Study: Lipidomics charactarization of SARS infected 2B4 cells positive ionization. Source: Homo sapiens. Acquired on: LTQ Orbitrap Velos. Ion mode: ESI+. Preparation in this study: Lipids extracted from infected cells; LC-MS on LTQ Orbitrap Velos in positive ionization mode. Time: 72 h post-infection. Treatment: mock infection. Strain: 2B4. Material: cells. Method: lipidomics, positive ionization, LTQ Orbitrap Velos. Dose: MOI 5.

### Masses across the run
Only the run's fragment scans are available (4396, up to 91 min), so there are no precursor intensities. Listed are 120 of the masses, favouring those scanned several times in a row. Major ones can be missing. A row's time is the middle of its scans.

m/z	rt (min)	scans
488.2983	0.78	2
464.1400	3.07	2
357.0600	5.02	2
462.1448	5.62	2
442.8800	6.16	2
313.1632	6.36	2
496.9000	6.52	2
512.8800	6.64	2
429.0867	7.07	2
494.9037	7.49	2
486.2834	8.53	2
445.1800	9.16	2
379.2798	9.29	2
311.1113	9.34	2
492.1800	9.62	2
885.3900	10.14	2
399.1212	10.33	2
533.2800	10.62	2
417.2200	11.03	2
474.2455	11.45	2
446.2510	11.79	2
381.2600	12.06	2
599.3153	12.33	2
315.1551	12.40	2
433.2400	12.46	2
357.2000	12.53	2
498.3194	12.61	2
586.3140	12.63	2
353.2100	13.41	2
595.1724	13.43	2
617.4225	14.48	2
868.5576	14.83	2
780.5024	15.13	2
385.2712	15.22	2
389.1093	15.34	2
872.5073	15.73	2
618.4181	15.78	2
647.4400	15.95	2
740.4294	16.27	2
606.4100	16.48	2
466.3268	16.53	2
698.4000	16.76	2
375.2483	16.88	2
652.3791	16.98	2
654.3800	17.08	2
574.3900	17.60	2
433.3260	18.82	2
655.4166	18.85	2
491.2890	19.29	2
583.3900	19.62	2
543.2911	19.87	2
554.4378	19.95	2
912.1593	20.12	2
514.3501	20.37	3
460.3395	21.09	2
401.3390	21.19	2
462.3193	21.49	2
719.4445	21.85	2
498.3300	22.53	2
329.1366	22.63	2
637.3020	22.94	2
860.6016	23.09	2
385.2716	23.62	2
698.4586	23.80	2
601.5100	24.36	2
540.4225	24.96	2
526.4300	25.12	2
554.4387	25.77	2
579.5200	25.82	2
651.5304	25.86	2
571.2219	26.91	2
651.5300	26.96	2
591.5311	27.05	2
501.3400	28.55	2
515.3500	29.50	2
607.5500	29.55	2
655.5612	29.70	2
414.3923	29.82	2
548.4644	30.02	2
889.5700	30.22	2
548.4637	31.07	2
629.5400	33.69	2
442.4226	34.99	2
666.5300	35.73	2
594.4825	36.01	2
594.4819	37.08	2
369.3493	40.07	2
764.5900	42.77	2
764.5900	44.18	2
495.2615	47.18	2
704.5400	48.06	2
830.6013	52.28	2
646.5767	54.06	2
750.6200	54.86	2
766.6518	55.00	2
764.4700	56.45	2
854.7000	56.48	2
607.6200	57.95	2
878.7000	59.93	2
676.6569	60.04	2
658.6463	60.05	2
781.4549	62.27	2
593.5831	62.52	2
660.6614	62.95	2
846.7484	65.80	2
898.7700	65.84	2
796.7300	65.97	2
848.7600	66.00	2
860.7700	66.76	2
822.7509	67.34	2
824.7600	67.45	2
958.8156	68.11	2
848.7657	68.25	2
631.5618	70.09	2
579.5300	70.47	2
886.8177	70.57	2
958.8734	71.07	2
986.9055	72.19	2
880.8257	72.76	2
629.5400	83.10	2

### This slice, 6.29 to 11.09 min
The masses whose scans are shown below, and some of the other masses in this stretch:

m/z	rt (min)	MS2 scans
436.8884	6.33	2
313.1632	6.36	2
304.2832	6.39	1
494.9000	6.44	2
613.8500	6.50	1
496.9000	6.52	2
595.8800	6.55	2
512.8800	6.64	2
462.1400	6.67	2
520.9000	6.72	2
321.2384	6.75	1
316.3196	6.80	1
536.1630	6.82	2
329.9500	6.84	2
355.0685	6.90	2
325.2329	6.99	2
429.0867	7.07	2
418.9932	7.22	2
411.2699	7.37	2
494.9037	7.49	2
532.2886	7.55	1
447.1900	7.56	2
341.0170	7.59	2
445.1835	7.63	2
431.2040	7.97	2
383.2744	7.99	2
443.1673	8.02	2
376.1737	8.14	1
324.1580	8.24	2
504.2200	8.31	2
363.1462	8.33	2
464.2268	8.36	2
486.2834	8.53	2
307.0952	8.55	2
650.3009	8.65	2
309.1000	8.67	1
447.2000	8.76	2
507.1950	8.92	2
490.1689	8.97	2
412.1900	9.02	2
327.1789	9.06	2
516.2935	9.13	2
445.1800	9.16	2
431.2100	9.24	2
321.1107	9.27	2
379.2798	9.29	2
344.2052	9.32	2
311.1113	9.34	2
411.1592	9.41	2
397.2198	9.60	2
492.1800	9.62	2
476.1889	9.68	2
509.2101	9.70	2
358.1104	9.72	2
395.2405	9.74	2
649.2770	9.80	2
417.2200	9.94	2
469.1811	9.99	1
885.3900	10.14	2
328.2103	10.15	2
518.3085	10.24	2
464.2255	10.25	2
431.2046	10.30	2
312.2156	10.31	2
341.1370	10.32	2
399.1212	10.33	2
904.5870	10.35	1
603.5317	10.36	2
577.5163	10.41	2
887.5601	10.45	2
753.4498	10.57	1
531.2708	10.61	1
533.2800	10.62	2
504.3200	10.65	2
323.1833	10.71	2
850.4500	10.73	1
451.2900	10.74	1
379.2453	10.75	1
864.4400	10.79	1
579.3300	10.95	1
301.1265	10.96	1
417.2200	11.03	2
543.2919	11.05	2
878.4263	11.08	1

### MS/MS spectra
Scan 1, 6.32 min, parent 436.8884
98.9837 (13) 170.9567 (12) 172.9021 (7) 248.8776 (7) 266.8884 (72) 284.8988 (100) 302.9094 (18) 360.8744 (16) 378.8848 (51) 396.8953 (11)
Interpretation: Likely inorganic or metal-containing ion. Confidence 0.80.

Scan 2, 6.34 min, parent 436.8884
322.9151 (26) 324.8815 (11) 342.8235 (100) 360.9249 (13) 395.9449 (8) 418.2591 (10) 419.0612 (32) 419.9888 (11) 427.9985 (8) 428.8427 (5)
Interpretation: Likely inorganic or metal-containing ion. This scan alone may not settle the call. Confidence 0.78.

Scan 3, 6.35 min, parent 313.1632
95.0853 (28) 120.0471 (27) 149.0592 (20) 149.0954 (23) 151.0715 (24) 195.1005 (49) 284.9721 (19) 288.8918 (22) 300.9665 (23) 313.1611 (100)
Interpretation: Ion formula probably C16H25O6+.

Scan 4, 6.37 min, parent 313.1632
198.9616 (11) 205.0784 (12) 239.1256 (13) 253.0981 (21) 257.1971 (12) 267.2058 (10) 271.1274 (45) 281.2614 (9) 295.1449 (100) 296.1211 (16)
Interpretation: Ion formula probably C16H25O6+. This scan alone may not settle the call. Much of the strong signal is not assigned to this ion.

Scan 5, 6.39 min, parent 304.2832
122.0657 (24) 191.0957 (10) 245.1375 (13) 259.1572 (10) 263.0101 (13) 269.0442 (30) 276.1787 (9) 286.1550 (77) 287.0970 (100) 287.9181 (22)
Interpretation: The ion is C17H38NO3+. This scan alone may not settle the call. Much of the strong signal is not assigned to this ion.

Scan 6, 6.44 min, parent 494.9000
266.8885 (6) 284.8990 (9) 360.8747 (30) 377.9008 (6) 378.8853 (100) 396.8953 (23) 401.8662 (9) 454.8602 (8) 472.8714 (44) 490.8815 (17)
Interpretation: Likely inorganic or metal-containing ion. Confidence 0.80.

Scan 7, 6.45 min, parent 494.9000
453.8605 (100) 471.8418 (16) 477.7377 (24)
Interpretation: Likely inorganic or metal-containing ion. This scan alone may not settle the call. Confidence 0.78.

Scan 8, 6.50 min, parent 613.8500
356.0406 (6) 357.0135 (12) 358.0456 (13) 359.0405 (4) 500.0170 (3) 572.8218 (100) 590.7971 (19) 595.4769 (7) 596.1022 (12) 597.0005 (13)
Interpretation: Likely inorganic or metal-containing ion. Confidence 0.80.

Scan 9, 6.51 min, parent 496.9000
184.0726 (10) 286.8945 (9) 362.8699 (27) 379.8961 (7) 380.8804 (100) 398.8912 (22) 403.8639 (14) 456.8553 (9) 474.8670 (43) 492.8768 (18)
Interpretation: Likely inorganic or metal-containing ion. Confidence 0.80.

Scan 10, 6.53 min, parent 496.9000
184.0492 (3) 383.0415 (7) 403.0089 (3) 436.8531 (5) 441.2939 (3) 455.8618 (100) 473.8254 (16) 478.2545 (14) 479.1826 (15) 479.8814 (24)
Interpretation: Likely inorganic or metal-containing ion. This scan alone may not settle the call. Confidence 0.78.

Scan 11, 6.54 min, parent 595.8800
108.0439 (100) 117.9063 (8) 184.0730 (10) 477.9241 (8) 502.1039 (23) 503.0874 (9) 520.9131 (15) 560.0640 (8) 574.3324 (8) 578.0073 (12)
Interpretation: Fragments with one fitting formula: 108.0439 C6H6NO+. No formula scored well. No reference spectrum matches.

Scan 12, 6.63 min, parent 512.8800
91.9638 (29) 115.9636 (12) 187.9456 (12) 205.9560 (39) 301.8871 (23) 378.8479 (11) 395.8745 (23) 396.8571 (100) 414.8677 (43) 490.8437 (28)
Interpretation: Likely inorganic or metal-containing ion. Confidence 0.80.

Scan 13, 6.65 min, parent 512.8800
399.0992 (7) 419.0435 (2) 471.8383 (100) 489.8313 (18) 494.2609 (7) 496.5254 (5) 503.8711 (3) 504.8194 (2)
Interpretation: Likely inorganic or metal-containing ion. Confidence 0.80.

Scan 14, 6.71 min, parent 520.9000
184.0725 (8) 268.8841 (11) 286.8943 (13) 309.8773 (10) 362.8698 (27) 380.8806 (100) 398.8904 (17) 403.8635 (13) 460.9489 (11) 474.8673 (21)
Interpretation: Likely inorganic or metal-containing ion. Confidence 0.80.

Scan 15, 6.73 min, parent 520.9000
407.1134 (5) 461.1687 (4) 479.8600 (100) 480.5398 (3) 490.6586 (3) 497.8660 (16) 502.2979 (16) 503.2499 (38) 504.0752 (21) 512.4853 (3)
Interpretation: Likely inorganic or metal-containing ion. This scan alone may not settle the call. Confidence 0.78.

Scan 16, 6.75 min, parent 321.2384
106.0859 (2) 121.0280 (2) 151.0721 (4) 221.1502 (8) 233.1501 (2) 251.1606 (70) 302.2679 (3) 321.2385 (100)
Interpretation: Ion formula probably C18H34NaO3+. This scan alone may not settle the call. Confidence 0.67.
Fragment ions:
- 151.0721 C7H12NaO2+ (C11H22O lost)
- 221.1502 C12H22NaO2+ (C6H12O lost)
- 251.1606 C13H24NaO3+ (C5H10 lost)
- 321.2385 precursor

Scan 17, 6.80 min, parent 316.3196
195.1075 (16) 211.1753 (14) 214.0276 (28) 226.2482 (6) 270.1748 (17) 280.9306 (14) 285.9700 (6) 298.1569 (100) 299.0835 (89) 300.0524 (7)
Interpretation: Ion formula probably C19H42NO2+. Much of the strong signal is not assigned to this ion.

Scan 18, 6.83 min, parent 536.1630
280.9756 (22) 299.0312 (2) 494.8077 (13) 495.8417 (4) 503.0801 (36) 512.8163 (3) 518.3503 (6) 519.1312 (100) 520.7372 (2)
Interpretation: Likely siloxane background ion. This scan alone may not settle the call. Confidence 0.93.

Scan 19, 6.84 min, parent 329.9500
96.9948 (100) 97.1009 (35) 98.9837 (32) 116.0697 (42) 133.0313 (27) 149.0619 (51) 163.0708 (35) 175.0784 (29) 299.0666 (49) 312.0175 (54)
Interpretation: Fragments with one fitting formula: 116.0697 C5H10NO2+, 97.1009 C7H13+. No formula scored well. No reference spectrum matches.

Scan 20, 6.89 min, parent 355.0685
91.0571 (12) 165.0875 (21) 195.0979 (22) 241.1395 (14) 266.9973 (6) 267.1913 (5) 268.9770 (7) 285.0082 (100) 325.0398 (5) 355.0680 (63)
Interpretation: Likely siloxane background ion. Confidence 0.95.

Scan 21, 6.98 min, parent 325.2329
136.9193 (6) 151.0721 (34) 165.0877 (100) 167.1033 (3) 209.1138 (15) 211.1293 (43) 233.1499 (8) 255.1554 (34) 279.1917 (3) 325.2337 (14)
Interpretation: Ranked ion formulas (unconfirmed): C17H34NaO4+ 0.21. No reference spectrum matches.

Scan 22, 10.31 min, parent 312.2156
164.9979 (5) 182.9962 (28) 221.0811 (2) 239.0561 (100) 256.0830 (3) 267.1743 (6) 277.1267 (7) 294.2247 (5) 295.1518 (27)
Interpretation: The ion is C17H30NO4+. This scan alone may not settle the call. Much of the strong signal is not assigned to this ion.

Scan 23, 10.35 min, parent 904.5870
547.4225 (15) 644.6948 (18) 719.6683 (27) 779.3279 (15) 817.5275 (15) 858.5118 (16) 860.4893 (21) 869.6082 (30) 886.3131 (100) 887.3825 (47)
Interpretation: Ion formula probably C47H87NO13P+. This scan alone may not settle the call. Much of the strong signal is not assigned to this ion.

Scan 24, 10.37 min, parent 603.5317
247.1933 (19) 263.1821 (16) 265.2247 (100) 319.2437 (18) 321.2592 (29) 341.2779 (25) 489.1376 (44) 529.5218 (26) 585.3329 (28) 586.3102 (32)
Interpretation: Ion formula probably C39H71O4+. This scan alone may not settle the call. Much of the strong signal is not assigned to this ion.

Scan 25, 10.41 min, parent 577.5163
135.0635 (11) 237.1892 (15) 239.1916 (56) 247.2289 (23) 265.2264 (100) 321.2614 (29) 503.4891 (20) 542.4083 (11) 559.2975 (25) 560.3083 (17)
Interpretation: The ion is C37H69O4+. This scan alone may not settle the call.

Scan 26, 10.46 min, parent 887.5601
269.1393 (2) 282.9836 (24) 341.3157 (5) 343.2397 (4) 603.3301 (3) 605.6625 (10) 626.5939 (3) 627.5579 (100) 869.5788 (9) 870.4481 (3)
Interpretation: Likely formula C45H85O13P ([M+Na]+, ion C45H85NaO13P+). Confidence 0.93. Likely class: Glycerophospholipids. This scan alone may not settle the call.

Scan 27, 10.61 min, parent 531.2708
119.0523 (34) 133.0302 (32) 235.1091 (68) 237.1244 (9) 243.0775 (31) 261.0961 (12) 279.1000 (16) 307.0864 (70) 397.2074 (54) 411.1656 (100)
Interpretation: Ion formula probably C33H39O6+. Another ion of the same compound would help confirm this. Much of the strong signal is not assigned to this ion.

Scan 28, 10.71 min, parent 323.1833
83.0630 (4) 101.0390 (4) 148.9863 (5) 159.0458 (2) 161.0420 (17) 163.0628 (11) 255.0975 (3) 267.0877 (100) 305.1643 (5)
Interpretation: Ion formula probably C18H27O5+. This scan alone may not settle the call. Much of the strong signal is not assigned to this ion.

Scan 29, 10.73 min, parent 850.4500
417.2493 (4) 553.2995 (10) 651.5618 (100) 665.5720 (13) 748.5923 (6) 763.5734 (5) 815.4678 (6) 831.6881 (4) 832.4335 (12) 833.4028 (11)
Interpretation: Ion formula probably C42H69NNaO15+. This scan alone may not settle the call. Much of the strong signal is not assigned to this ion.

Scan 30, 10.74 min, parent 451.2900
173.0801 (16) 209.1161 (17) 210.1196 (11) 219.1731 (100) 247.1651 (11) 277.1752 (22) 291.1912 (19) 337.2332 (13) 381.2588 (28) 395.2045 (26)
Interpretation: Fragments with one fitting formula: 173.0801 C8H13O4+. No formula scored well. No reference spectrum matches.

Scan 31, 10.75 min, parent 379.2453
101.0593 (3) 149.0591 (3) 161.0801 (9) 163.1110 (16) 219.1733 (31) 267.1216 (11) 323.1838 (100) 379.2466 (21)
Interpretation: Ion formula probably C22H35O5+. Confidence 0.81.
Fragment ions:
- 161.0801 C7H13O4+
- 163.1110 C11H15O+
- 219.1733 C15H23O+ (C7H12O4 lost)
- 267.1216 C14H19O5+ (C8H16 lost)
- 323.1838 C18H27O5+ (C4H8 lost)
- 379.2466 precursor

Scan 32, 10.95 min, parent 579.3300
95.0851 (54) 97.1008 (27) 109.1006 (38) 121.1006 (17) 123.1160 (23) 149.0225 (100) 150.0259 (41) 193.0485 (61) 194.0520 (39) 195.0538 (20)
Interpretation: Fragments with one fitting formula: 123.1160 C9H15+, 121.1006 C9H13+, 109.1006 C8H13+, 97.1008 C7H13+, 95.0851 C7H11+. No formula scored well. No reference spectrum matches.

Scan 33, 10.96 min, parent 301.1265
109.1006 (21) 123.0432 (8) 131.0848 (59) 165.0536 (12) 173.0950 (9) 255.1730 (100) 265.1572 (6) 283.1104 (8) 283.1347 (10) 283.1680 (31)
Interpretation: Fragments with one fitting formula: 131.0848 C10H11+, 123.0432 C7H7O2+, 109.1006 C8H13+. No formula scored well. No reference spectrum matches.

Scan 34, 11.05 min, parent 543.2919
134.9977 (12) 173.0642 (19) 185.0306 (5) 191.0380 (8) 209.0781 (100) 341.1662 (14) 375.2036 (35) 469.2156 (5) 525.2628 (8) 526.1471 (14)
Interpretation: Ion formula probably C31H43O8+. This scan alone may not settle the call. Much of the strong signal is not assigned to this ion.

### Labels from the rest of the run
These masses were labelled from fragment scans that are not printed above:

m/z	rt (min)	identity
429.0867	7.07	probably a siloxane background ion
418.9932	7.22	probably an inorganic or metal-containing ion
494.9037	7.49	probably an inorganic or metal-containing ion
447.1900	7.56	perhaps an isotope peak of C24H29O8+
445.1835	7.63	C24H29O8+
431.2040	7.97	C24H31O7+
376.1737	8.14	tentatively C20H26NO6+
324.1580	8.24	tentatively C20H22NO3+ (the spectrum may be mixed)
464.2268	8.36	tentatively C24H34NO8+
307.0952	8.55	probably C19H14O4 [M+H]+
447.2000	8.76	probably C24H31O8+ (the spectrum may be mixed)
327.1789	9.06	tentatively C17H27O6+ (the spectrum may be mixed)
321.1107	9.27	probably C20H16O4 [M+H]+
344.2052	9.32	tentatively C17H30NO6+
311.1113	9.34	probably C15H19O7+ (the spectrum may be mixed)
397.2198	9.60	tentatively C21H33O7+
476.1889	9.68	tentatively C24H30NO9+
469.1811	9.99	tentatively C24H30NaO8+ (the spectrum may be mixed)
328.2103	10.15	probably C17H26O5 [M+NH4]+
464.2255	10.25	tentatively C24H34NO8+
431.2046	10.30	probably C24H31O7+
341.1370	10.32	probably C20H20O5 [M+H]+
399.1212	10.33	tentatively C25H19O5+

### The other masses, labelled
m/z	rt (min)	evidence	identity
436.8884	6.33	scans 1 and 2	probably an inorganic or metal-containing ion
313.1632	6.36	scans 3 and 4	tentatively C16H25O6+
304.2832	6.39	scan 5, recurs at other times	probably C17H38NO3+ (the spectrum may be mixed) (perhaps background, or a peak's tail)
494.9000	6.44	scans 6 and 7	probably an inorganic or metal-containing ion
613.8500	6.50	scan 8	probably an inorganic or metal-containing ion
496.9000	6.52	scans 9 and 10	probably an inorganic or metal-containing ion
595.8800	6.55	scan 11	unknown
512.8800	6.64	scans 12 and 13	probably an inorganic or metal-containing ion
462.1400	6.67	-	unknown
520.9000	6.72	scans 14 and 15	probably an inorganic or metal-containing ion
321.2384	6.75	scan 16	tentatively C18H34NaO3+
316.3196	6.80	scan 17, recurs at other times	tentatively C19H42NO2+ (the spectrum may be mixed) (perhaps background, or a peak's tail)
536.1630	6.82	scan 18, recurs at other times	probably a siloxane background ion (perhaps background, or a peak's tail)
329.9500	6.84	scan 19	unknown
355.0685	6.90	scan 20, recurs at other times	probably a siloxane background ion (perhaps background, or a peak's tail)
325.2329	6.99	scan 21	unknown
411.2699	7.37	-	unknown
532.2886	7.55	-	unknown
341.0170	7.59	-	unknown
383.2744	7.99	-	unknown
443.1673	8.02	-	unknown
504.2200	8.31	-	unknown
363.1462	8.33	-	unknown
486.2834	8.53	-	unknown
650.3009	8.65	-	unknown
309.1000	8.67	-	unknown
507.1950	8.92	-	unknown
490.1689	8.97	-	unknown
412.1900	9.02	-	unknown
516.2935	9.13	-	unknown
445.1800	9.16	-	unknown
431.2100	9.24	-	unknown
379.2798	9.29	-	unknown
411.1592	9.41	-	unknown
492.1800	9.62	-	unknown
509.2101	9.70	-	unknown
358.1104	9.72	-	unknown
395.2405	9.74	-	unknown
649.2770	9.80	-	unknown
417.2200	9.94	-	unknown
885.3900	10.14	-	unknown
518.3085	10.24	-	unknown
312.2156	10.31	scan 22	probably C17H30NO4+ (the spectrum may be mixed)
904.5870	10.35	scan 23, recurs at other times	tentatively C47H87NO13P+ (the spectrum may be mixed) (perhaps background, or a peak's tail)
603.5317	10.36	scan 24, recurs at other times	tentatively C39H71O4+ (the spectrum may be mixed) (perhaps background, or a peak's tail)
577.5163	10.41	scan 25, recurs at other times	probably C37H69O4+ (perhaps background, or a peak's tail)
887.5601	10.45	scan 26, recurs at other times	probably C45H85O13P [M+Na]+ (perhaps background, or a peak's tail)
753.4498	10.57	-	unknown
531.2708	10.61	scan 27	tentatively C33H39O6+ (the spectrum may be mixed)
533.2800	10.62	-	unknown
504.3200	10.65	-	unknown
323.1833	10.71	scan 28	tentatively C18H27O5+ (the spectrum may be mixed)
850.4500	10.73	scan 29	tentatively C42H69NNaO15+ (the spectrum may be mixed)
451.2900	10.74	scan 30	unknown
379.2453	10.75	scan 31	tentatively C22H35O5+
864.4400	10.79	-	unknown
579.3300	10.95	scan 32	unknown
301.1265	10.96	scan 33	unknown
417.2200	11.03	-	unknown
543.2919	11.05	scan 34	tentatively C31H43O8+ (the spectrum may be mixed)
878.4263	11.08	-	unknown